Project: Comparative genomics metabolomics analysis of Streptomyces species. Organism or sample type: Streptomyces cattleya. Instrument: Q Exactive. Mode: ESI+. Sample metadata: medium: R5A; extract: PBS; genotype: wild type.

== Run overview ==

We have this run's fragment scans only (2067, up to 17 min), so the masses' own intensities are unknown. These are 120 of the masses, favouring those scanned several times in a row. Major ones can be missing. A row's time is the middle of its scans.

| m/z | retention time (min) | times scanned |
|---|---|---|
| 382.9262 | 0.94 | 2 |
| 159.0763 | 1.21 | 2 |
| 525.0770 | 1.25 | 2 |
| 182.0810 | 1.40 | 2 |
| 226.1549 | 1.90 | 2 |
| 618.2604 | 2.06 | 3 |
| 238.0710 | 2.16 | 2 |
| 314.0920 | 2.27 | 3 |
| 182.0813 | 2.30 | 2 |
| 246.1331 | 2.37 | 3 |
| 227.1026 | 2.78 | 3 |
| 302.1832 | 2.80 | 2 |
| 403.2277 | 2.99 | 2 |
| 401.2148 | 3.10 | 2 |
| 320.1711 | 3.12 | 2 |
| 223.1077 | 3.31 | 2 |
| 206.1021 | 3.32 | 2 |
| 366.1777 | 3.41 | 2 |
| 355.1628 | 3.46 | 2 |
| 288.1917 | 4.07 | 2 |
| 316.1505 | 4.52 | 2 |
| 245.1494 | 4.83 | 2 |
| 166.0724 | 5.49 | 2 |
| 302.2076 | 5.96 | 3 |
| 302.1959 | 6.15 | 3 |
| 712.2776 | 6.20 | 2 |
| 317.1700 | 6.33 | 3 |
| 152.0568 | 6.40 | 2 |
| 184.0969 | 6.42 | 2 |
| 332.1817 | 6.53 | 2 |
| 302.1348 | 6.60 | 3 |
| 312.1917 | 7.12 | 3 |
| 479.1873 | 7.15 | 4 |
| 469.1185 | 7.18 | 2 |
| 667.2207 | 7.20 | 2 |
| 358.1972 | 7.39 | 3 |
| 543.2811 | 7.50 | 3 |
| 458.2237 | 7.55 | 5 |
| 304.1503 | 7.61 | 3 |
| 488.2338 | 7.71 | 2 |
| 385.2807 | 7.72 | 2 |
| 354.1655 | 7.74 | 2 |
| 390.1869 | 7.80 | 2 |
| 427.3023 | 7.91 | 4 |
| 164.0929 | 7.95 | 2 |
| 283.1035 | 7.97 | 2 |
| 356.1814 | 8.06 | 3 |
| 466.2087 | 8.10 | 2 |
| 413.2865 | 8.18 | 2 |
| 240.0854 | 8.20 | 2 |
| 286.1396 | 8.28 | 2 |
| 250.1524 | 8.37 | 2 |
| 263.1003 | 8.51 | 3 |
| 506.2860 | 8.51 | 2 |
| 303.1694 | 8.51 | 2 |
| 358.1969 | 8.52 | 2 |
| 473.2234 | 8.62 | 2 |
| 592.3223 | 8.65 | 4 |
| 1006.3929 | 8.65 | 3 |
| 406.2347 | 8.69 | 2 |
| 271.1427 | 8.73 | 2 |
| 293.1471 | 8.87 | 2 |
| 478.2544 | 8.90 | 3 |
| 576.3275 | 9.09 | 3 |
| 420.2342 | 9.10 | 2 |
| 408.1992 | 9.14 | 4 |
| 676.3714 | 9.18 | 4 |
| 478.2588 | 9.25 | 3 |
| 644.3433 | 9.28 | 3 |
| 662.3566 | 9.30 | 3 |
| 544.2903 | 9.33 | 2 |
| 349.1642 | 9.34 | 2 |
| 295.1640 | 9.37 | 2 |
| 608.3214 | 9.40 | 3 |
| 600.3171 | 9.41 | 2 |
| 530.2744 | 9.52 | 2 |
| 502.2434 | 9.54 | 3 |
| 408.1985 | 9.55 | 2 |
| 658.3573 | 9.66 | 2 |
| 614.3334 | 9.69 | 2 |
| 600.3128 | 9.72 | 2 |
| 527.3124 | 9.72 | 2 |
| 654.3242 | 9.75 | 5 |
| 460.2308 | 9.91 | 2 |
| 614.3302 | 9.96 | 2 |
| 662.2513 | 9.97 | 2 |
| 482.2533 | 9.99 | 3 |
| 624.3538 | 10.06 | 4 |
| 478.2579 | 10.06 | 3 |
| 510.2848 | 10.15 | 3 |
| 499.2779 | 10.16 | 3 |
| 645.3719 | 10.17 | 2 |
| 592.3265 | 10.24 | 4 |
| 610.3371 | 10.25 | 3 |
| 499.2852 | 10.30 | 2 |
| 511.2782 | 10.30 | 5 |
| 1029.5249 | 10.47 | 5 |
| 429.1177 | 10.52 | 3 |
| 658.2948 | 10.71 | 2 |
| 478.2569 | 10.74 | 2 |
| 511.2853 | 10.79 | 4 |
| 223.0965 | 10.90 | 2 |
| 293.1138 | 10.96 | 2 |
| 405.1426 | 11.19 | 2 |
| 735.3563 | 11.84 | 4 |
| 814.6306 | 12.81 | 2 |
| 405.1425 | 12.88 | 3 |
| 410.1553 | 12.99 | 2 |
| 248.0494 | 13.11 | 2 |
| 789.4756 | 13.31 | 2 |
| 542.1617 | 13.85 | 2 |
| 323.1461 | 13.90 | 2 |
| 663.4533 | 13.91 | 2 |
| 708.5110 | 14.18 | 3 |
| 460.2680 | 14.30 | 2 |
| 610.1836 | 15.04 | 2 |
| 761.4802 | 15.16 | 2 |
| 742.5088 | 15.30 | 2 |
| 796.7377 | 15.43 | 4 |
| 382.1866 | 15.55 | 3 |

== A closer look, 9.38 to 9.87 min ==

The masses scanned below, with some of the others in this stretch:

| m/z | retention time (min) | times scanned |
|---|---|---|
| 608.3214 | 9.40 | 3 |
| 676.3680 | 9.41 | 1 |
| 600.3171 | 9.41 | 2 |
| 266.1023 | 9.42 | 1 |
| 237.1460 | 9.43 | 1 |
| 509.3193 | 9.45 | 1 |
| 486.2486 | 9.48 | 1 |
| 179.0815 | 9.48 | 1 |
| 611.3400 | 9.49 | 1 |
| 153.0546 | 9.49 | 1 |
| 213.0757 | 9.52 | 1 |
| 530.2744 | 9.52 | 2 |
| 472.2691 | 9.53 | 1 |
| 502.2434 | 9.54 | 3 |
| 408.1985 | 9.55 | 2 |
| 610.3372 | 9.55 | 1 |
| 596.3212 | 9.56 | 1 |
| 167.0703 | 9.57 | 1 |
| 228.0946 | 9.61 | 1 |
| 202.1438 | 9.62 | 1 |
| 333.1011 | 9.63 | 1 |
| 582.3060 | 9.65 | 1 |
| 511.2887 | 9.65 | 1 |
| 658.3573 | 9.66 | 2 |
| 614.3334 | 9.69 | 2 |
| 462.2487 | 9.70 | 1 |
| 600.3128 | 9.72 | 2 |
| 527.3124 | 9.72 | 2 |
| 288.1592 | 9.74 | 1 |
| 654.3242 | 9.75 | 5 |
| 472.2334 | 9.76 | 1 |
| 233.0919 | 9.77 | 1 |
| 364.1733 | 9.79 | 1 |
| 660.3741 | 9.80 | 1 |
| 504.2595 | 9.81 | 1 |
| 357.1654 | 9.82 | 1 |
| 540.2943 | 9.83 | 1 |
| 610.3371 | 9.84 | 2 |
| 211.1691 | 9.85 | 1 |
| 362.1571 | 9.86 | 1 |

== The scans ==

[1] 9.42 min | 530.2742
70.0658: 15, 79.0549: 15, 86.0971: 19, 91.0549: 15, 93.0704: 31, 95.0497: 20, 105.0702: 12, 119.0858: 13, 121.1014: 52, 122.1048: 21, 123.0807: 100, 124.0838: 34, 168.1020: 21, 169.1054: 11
Small ions: 123.0807 C8H11O+, 121.1014 C9H13+, 95.0497 C6H7O+, 93.0704 C7H9+, 86.0971 C5H12N+.

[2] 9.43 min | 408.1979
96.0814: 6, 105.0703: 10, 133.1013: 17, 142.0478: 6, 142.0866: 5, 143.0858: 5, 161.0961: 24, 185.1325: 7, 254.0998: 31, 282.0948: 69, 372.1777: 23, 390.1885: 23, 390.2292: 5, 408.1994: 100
Ranked ion formulas (unconfirmed): C19H31NNaO7+, score 0.39. Mass differences fit H2O to 390.1885, 2 H2O to 372.1777. Small ions: 143.0858 C11H11+, 142.0866 C7H12NO2+, 133.1013 C10H13+, 105.0703 C8H9+, 96.0814 C6H10N+.

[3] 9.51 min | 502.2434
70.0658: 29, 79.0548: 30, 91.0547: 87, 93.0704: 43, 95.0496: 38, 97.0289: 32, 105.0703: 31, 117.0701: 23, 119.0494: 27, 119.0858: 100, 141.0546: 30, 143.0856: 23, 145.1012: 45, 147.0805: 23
Assigned product ions: 145.1012 C11H13+, 119.0858 C9H11+, 97.0289 C5H5O2+, 95.0496 C6H7O+, 93.0704 C7H9+, 91.0547 C7H7+. Likely formula C27H35NO8 ([M+H]+, ion C27H36NO8+).
Chance of each structure for C27H35NO8 [M+H]+: Sedecamycin, CC(=O)OC1C=CC(C)=CCC(O)C=CC(C)=CC(NC(=O)C(C)=O)C2(C)C(=O)OC(C1)C(C)C2=O (35%); something else (65%)

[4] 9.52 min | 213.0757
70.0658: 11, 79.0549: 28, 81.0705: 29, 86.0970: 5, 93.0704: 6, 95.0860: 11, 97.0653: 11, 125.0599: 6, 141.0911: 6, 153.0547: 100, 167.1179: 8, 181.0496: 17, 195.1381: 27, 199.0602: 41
Mass differences fit CH4O to 181.0496, C2H4O2 to 153.0547. Small ions: 153.0547 C8H9O3+, 97.0653 C6H9O+, 95.0860 C7H11+, 81.0705 C6H9+, 79.0549 C6H7+.

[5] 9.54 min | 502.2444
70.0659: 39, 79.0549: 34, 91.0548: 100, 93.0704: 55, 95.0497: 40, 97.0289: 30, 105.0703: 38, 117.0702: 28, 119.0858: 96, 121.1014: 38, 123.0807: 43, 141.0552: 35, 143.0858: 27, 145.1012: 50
Assigned product ions: 145.1012 C11H13+, 123.0807 C8H11O+, 119.0858 C9H11+, 95.0497 C6H7O+, 93.0704 C7H9+, 91.0548 C7H7+. Likely formula C27H35NO8 ([M+H]+, ion C27H36NO8+).
Chance of each structure for C27H35NO8 [M+H]+: Sedecamycin, CC(=O)OC1C=CC(C)=CCC(O)C=CC(C)=CC(NC(=O)C(C)=O)C2(C)C(=O)OC(C1)C(C)C2=O (35%); something else (65%)

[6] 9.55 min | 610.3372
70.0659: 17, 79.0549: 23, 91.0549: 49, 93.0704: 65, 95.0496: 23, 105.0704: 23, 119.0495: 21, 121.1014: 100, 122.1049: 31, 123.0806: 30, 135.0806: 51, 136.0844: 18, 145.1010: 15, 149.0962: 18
Ranked ion formulas (unconfirmed): C35H48NO8+, score 0.71. Assuming C35H48NO8+: fragments: 135.0806 C9H11O+, 123.0806 C8H11O+, 121.1014 C9H13+, 95.0496 C6H7O+, 93.0704 C7H9+, 91.0549 C7H7+.

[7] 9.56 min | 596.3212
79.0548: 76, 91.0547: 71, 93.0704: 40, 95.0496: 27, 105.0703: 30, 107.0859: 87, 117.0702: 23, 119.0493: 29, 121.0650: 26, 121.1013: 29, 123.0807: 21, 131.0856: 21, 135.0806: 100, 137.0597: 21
Ranked ion formulas (unconfirmed): C34H46NO8+, score 0.68. Assuming C34H46NO8+: fragment formulas: 135.0806 C9H11O+, 107.0859 C8H11+, 105.0703 C8H9+, 93.0704 C7H9+, 91.0547 C7H7+, 79.0548 C6H7+.

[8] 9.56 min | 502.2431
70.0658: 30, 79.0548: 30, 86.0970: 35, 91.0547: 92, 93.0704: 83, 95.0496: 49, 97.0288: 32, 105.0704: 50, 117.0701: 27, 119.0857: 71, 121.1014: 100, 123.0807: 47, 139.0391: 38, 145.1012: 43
Likely formula C27H35NO8 ([M+H]+, ion C27H36NO8+). This scan alone may not settle the call.
Chance of each structure for C27H35NO8 [M+H]+: Sedecamycin, CC(=O)OC1C=CC(C)=CCC(O)C=CC(C)=CC(NC(=O)C(C)=O)C2(C)C(=O)OC(C1)C(C)C2=O (29%); something else (71%)

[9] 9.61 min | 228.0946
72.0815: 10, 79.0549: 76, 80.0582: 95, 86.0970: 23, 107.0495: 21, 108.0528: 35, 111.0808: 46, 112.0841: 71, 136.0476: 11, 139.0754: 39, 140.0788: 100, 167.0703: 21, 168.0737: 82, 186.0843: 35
Mass differences fit C2H2O to 186.0843, C2H4O2 to 168.0737. Small ions: 72.0815 C4H10N+.

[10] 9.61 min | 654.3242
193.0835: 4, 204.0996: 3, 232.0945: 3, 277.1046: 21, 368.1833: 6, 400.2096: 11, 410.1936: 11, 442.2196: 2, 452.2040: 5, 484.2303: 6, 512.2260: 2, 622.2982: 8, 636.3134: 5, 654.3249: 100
Ranked ion formulas (unconfirmed): C34H49NNaO10+, score 0.71. Top candidate: [M+Na]+ of C34H49NO10. Mass differences fit H2O to 636.3134, CH4O to 622.2982.

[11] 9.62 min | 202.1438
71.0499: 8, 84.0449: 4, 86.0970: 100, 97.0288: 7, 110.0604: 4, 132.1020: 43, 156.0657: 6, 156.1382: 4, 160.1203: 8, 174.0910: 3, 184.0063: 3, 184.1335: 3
Assigned ions: 132.1020 C6H14NO2+, 86.0970 C5H12N+. Likely formula C10H19NO3 ([M+H]+, ion C10H20NO3+). Likely class: Carboxylic acids and derivatives.

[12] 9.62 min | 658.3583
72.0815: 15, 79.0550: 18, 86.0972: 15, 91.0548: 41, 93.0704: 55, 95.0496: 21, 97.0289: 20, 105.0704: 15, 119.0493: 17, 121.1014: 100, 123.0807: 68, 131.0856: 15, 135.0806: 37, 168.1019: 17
Fragment formulas: 123.0807 C8H11O+, 121.1014 C9H13+. Ion formula C36H52NO10+; adduct and structure open.

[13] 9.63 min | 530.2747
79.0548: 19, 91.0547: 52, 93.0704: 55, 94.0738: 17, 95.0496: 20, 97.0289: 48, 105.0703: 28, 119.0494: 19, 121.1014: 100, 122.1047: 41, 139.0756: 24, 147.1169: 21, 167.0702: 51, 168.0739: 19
Ion formula probably C29H40NO8+.

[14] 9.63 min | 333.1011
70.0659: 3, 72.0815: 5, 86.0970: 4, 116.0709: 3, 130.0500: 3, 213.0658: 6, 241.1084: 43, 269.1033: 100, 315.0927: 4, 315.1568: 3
Fragments: 269.1033 C14H13N4O2+, 241.1084 C13H13N4O+, 213.0658 C12H9N2O2+, 72.0815 C4H10N+. Likely formula C15H16N4O3S ([M+H]+, ion C15H17N4O3S+).

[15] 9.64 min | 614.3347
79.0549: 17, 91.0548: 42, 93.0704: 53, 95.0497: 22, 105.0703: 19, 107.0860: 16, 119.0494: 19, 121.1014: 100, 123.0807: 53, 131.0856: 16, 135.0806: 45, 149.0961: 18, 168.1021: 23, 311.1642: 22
Small ions: 135.0806 C9H11O+, 123.0807 C8H11O+, 121.1014 C9H13+, 93.0704 C7H9+, 91.0548 C7H7+.

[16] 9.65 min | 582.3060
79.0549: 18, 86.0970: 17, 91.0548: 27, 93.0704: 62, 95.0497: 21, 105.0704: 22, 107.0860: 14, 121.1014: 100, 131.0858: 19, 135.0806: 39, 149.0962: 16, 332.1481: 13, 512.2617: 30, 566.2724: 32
Ranked ion formulas (unconfirmed): C33H44NO8+, score 0.56. Assuming C33H44NO8+: assigned product ions: 135.0806 C9H11O+, 121.1014 C9H13+, 93.0704 C7H9+, 91.0548 C7H7+.

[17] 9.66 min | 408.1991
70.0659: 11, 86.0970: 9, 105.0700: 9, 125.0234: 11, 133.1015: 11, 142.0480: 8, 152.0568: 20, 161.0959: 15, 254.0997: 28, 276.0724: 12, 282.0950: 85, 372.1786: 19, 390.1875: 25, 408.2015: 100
Mass differences fit 2 H2O to 372.1786. Small ions: 133.1015 C10H13+, 125.0234 C6H5O3+, 105.0700 C8H9+, 86.0970 C5H12N+.

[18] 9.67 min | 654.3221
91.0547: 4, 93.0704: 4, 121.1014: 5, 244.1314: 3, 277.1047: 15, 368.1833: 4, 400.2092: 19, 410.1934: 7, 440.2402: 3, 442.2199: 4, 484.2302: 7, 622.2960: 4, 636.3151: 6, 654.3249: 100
Assigned ions: 636.3151 C38H45F3NO2S+, 622.2960 C37H43F3NO2S+, 244.1314 C13H17F3N+, 121.1014 C9H13+. Level 4: C38H47F3NO3S+.

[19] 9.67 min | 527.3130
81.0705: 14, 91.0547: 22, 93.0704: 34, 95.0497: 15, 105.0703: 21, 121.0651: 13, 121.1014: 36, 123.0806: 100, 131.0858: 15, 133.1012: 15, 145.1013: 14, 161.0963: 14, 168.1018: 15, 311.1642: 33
Small ions: 123.0806 C8H11O+, 121.1014 C9H13+, 105.0703 C8H9+, 93.0704 C7H9+, 91.0547 C7H7+.

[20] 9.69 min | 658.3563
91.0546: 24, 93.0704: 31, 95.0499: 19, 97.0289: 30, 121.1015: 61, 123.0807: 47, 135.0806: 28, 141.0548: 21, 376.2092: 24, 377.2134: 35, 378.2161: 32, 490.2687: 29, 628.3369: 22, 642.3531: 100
Assigned ions: 135.0806 C9H11O+, 123.0807 C8H11O+, 121.1015 C9H13+, 97.0289 C5H5O2+, 93.0704 C7H9+, 91.0546 C7H7+. Ion formula C36H52NO10+; adduct and structure open.

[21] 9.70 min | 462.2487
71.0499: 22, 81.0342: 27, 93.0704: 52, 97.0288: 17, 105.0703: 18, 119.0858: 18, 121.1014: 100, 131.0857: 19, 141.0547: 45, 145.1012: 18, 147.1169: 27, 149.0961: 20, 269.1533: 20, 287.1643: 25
Fragment formulas: 287.1643 C18H23O3+, 147.1169 C11H15+, 141.0547 C7H9O3+, 121.1014 C9H13+, 93.0704 C7H9+, 81.0342 C5H5O+. Ion formula C25H36NO7+; adduct and structure open.

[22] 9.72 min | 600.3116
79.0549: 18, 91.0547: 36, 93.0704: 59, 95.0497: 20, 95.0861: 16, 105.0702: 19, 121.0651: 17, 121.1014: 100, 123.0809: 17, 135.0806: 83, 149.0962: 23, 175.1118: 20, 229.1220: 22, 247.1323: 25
Ranked ion formulas (unconfirmed): C40H42NO4+, score 0.46. Small ions: 149.0962 C10H13O+, 135.0806 C9H11O+, 121.1014 C9H13+, 93.0704 C7H9+, 91.0547 C7H7+.

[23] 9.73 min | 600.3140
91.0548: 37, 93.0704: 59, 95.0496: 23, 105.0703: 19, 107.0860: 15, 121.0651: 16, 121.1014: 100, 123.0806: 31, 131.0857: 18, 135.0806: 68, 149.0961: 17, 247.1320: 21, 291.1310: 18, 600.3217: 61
Ranked ion formulas (unconfirmed): C31H47NNaO9+, score 0.13. Small ions: 135.0806 C9H11O+, 123.0806 C8H11O+, 121.1014 C9H13+, 93.0704 C7H9+, 91.0548 C7H7+.

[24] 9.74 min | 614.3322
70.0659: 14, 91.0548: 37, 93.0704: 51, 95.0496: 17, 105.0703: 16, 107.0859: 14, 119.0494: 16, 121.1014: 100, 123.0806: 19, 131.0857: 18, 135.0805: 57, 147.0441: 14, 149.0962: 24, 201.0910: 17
Ranked ion formulas (unconfirmed): C34H48NO9+, score 0.78. Assuming C34H48NO9+: assigned product ions: 135.0805 C9H11O+, 121.1014 C9H13+, 93.0704 C7H9+, 91.0548 C7H7+.

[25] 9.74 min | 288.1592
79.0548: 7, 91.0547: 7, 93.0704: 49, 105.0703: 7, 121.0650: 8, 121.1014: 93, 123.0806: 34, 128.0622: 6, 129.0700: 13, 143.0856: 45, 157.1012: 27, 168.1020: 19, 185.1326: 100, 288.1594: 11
Assigned ions: 185.1326 C14H17+, 157.1012 C12H13+, 143.0856 C11H11+, 123.0806 C8H11O+, 121.1014 C9H13+, 93.0704 C7H9+. Ion formula C17H22NO3+; adduct and structure open.

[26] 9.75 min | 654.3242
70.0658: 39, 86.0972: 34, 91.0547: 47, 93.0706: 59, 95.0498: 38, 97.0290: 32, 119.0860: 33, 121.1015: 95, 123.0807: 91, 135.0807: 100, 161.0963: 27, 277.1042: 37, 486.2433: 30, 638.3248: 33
Small ions: 135.0807 C9H11O+, 123.0807 C8H11O+, 121.1015 C9H13+, 93.0706 C7H9+, 91.0547 C7H7+.

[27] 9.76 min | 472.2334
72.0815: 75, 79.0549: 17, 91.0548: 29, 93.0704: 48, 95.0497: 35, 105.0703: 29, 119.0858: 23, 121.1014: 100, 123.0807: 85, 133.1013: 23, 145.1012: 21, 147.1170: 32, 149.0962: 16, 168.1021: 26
Ion formula probably C26H34NO7+. This scan alone may not settle the call.

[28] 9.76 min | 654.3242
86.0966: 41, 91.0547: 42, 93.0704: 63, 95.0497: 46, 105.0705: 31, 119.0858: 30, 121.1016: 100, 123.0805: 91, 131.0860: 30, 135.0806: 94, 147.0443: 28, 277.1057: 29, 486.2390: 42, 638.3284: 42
Ranked ion formulas (unconfirmed): C34H49NNaO10+, score 0.11. Small ions: 135.0806 C9H11O+, 123.0805 C8H11O+, 121.1016 C9H13+, 95.0497 C6H7O+, 93.0704 C7H9+.

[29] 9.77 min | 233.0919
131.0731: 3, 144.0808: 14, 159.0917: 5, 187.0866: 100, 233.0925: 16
Assigned product ions: 187.0866 C11H11N2O+, 159.0917 C10H11N2+, 144.0808 C10H10N+. Ion formula C12H13N2O3+; adduct and structure open.

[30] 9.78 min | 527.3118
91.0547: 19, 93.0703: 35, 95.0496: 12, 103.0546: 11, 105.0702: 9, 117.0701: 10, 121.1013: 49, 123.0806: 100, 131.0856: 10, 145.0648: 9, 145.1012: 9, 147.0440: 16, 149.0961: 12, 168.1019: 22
Ranked ion formulas (unconfirmed): C30H43N2O6+, score 0.63. Assuming C30H43N2O6+: peaks explained: 168.1019 C9H14NO2+, 123.0806 C8H11O+, 121.1013 C9H13+, 93.0703 C7H9+.

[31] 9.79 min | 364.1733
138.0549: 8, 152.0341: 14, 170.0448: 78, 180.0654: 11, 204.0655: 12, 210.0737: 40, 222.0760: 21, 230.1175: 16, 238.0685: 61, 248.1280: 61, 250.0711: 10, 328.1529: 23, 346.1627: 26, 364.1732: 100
Ranked ion formulas (unconfirmed): C17H27NNaO6+, score 0.47. Mass differences fit H2O to 346.1627, 2 H2O to 328.1529. Small ions: 138.0549 C7H8NO2+.

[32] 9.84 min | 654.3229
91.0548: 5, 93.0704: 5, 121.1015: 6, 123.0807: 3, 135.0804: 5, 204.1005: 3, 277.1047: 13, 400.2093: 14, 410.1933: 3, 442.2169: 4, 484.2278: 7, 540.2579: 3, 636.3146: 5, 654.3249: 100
Ranked ion formulas (unconfirmed): C27H54NNaO13P+, score 0.64. Top candidate: [M+Na]+ of C27H54NO13P. Assuming C27H54NNaO13P+: fragments: 484.2278 C18H40NNaO10P+, 400.2093 C16H35NO8P+. Mass differences fit H2O to 636.3146.

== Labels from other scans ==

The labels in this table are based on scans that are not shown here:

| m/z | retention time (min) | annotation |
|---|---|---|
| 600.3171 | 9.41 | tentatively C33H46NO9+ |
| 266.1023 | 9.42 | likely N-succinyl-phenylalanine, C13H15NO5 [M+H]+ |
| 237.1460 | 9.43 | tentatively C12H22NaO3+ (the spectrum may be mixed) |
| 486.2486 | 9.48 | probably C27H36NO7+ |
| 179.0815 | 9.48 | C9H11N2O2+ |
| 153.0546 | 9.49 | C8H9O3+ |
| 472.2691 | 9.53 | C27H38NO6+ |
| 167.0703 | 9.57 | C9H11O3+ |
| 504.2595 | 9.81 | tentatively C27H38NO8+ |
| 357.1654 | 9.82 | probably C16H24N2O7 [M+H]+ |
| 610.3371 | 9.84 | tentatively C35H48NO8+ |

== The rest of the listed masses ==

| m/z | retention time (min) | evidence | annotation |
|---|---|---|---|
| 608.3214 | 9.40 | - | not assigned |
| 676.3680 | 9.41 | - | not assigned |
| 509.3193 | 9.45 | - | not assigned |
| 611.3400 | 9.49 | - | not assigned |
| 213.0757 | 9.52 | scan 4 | not assigned |
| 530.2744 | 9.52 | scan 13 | tentatively C29H40NO8+ |
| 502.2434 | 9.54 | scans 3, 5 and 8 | probably C27H35NO8 [M+H]+ |
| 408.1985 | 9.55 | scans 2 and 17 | not assigned |
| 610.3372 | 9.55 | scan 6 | not assigned |
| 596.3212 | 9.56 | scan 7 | not assigned |
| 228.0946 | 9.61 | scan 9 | not assigned |
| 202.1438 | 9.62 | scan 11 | probably C10H19NO3 [M+H]+ |
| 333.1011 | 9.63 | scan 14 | probably C15H16N4O3S [M+H]+ |
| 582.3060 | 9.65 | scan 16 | not assigned |
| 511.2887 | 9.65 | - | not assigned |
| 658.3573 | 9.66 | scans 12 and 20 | C36H52NO10+ |
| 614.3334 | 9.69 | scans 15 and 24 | not assigned |
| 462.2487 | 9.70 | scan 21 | C25H36NO7+ |
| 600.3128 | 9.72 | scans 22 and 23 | not assigned |
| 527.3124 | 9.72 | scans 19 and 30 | not assigned |
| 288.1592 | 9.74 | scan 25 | C17H22NO3+ |
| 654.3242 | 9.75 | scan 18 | C38H47F3NO3S+ |
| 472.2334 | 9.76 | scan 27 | tentatively C26H34NO7+ |
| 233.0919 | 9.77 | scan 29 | C12H13N2O3+ |
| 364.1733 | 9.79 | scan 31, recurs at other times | not assigned (perhaps background, or a peak's tail) |
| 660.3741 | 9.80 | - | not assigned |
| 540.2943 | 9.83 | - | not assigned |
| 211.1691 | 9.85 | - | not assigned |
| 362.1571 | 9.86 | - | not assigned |